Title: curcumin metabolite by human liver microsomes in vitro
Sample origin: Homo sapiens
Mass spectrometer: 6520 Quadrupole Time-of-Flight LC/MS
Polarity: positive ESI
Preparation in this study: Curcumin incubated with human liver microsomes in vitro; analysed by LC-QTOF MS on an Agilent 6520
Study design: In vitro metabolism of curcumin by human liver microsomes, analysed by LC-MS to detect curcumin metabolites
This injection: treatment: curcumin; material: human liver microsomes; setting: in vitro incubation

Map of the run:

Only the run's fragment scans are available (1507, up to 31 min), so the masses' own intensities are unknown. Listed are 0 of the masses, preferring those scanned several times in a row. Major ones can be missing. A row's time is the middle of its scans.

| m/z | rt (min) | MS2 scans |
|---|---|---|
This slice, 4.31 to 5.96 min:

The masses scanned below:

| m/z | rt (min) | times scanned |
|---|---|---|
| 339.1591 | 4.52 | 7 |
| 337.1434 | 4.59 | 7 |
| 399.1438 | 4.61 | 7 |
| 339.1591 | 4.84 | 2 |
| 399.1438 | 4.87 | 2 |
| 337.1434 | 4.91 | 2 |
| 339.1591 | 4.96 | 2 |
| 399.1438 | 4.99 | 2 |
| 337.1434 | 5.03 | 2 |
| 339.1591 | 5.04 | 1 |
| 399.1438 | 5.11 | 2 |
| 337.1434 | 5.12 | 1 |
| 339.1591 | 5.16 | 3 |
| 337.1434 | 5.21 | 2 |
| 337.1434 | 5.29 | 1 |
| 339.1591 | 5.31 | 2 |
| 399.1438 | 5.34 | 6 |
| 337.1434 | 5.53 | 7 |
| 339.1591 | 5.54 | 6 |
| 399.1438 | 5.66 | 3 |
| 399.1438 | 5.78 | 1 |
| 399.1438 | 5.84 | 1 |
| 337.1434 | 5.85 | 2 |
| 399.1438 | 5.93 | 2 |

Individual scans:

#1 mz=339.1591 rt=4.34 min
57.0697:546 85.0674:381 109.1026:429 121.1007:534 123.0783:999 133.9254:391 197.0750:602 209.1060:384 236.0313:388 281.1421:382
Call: Fragments with one fitting formula: 121.1007 C9H13+, 57.0697 C4H9+.

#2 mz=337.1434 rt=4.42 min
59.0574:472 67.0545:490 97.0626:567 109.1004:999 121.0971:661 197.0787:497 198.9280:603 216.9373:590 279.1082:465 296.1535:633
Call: Fragments with one fitting formula: 109.1004 C8H13+, 67.0545 C5H7+.

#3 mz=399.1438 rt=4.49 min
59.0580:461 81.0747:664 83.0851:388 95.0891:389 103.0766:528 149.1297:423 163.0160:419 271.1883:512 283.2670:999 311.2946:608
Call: Fragments with one fitting formula: 83.0851 C6H11+.

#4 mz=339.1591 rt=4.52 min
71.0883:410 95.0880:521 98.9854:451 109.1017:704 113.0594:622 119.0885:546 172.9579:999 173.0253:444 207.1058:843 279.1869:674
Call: Fragments with one fitting formula: 109.1017 C8H13+.

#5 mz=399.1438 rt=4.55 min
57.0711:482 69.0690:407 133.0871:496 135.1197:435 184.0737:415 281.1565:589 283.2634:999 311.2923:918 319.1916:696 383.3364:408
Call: Fragments with one fitting formula: 69.0690 C5H9+.

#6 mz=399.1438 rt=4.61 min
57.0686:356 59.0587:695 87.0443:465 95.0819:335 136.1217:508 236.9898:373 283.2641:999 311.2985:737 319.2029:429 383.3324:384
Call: Fragments with one fitting formula: 87.0443 C4H7O2+.

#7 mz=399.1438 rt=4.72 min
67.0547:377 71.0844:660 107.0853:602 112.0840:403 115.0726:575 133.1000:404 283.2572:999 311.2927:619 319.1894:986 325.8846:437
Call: Fragments with one fitting formula: 133.1000 C10H13+, 107.0853 C8H11+, 71.0844 C5H11+, 67.0547 C5H7+.

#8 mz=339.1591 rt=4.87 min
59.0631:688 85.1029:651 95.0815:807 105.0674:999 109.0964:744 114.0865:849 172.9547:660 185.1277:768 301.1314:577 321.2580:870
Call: Best ion formula, uncertain: C21H23O4+. A better scan would help confirm this. Much of the strong signal is not assigned to this ion.

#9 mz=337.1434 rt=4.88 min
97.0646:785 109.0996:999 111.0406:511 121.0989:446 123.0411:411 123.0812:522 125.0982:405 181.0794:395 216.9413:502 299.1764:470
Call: Not annotated.

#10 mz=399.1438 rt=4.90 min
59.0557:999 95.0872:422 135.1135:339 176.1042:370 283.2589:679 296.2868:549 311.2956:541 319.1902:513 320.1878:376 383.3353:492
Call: Unknown.

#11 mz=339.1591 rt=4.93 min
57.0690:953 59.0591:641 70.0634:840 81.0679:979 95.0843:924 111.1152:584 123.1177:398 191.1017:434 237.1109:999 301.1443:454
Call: Fragments with one fitting formula: 57.0690 C4H9+.

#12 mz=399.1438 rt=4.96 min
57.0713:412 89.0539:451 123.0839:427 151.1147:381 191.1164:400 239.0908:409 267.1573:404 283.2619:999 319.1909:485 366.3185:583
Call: Not annotated.

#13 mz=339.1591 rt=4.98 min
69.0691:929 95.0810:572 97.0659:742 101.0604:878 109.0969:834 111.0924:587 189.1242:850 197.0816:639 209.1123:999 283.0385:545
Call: Best ion formula, uncertain: C21H23O4+. A better scan would help confirm this. Much of the strong signal is not assigned to this ion.

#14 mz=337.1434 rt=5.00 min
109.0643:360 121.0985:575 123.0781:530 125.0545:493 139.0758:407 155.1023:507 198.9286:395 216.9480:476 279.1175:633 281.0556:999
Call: Fragments with one fitting formula: 139.0758 C8H11O2+.

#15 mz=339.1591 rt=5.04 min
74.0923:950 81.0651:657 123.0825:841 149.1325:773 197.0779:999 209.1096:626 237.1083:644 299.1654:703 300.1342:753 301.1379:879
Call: Best ion formula, uncertain: C21H23O4+. A better scan would help confirm this. Much of the strong signal is not assigned to this ion.

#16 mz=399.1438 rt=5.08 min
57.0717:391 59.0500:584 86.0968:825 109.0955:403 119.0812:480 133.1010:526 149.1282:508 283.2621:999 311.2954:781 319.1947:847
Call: Fragments with one fitting formula: 133.1010 C10H13+, 119.0812 C4H11N2O2+, 86.0968 C5H12N+. Possible markers: 86.0968 (leucine or isoleucine immonium).

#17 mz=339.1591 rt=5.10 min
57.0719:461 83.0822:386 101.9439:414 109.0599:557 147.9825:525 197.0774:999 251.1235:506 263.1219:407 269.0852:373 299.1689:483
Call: Best ion formula, uncertain: C21H23O4+. A better scan would help confirm this. Much of the strong signal is not assigned to this ion.

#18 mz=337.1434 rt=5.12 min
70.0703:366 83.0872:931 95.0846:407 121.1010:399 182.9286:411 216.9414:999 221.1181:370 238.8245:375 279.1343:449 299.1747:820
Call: Fragments with one fitting formula: 121.1010 C9H13+, 95.0846 C7H11+.

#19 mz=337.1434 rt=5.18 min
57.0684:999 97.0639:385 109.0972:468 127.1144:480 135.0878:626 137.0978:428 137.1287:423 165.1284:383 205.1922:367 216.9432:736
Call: No annotation.

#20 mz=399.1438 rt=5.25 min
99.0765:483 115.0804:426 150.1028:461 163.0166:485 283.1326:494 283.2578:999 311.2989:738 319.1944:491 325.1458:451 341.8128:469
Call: Best ion formula, uncertain: C22H23O7+. Much of the strong signal is not assigned to this ion.

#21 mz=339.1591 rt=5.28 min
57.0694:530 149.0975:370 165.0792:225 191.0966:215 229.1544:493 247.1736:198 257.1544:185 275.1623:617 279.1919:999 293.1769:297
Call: Best ion formula, uncertain: C21H23O4+. Much of the strong signal is not assigned to this ion.

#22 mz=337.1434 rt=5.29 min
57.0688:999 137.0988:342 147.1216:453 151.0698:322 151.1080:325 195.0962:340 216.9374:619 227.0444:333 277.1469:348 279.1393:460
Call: Fragments with one fitting formula: 57.0688 C4H9+.

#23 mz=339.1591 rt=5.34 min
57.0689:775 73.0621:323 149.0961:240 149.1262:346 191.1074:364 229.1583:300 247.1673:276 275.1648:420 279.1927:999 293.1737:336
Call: Best ion formula, uncertain: C21H23O4+. Much of the strong signal is not assigned to this ion.

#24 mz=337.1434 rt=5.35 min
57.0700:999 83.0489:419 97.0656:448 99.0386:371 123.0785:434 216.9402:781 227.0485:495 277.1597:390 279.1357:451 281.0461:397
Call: Fragments with one fitting formula: 57.0700 C4H9+.

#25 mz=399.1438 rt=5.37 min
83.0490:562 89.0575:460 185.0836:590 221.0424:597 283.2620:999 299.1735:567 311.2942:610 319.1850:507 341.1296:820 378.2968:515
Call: Neutral losses: SO3 to 319.1850.

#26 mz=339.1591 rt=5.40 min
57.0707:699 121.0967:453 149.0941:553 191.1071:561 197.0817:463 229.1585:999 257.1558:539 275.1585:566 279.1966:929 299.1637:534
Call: Best ion formula, uncertain: C21H23O4+. Much of the strong signal is not assigned to this ion.

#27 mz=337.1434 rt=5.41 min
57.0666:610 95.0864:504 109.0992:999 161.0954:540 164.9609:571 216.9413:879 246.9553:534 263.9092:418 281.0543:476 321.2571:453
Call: No annotation.

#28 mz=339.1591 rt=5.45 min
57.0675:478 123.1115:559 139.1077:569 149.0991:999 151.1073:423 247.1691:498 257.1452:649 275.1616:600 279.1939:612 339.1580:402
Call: Fragments with one fitting formula: 151.1073 C5H15N2O3+.

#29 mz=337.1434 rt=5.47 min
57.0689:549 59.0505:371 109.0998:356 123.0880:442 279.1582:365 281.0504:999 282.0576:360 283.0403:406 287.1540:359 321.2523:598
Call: Fragments with one fitting formula: 57.0689 C4H9+.

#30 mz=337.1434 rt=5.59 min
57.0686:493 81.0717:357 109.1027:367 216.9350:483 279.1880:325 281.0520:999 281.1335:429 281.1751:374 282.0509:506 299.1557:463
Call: Unknown.

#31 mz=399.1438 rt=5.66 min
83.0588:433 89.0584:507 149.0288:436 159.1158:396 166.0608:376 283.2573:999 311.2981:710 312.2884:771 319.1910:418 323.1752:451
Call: Fragments with one fitting formula: 159.1158 C12H15+.

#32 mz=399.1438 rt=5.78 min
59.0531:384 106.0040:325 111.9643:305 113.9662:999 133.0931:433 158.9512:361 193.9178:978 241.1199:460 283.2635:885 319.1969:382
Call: Best ion formula, uncertain: C22H23O7+. Much of the strong signal is not assigned to this ion.

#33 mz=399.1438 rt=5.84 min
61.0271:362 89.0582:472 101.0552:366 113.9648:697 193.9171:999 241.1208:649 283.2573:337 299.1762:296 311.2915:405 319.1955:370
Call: Not annotated.

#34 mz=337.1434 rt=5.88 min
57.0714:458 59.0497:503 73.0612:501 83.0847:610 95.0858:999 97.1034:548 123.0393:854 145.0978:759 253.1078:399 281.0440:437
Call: Fragments with one fitting formula: 95.0858 C7H11+, 83.0847 C6H11+, 59.0497 C3H7O+.

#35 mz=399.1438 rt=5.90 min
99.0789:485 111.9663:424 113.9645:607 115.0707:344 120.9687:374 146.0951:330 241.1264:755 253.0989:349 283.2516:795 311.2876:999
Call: Best ion formula, uncertain: C22H23O7+. Much of the strong signal is not assigned to this ion.

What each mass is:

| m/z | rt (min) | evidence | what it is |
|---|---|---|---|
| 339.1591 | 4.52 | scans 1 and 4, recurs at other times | unknown (perhaps background, or a peak's tail) |
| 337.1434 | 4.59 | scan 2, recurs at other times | unknown (perhaps background, or a peak's tail) |
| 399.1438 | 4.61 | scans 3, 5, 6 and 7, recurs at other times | unknown (perhaps background, or a peak's tail) |
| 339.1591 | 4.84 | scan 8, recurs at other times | tentatively C21H23O4+ (the spectrum may be mixed) (perhaps background, or a peak's tail) |
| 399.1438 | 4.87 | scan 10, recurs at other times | unknown (perhaps background, or a peak's tail) |
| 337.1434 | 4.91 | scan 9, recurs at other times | unknown (perhaps background, or a peak's tail) |
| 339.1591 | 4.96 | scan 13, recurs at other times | tentatively C21H23O4+ (the spectrum may be mixed) (perhaps background, or a peak's tail) |
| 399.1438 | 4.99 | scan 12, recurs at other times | unknown (perhaps background, or a peak's tail) |
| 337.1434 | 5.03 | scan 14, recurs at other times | unknown (perhaps background, or a peak's tail) |
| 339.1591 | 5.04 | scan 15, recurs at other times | tentatively C21H23O4+ (the spectrum may be mixed) (perhaps background, or a peak's tail) |
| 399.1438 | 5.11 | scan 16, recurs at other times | unknown (perhaps background, or a peak's tail) |
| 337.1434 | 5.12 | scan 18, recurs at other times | unknown (perhaps background, or a peak's tail) |
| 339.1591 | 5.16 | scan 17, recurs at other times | tentatively C21H23O4+ (the spectrum may be mixed) (perhaps background, or a peak's tail) |
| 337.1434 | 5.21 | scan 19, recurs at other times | unknown (perhaps background, or a peak's tail) |
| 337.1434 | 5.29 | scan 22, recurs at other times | unknown (perhaps background, or a peak's tail) |
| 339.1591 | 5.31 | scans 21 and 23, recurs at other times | tentatively C21H23O4+ (the spectrum may be mixed) (perhaps background, or a peak's tail) |
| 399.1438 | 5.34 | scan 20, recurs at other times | tentatively C22H23O7+ (the spectrum may be mixed) (perhaps background, or a peak's tail) |
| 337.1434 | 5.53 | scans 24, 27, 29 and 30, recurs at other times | unknown (perhaps background, or a peak's tail) |
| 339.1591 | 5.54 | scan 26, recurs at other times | tentatively C21H23O4+ (the spectrum may be mixed) (perhaps background, or a peak's tail) |
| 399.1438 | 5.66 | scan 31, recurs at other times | unknown (perhaps background, or a peak's tail) |
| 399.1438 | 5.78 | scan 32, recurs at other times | tentatively C22H23O7+ (the spectrum may be mixed) (perhaps background, or a peak's tail) |
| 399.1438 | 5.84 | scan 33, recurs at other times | unknown (perhaps background, or a peak's tail) |
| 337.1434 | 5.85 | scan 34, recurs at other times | unknown (perhaps background, or a peak's tail) |
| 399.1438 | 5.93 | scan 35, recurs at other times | tentatively C22H23O7+ (the spectrum may be mixed) (perhaps background, or a peak's tail) |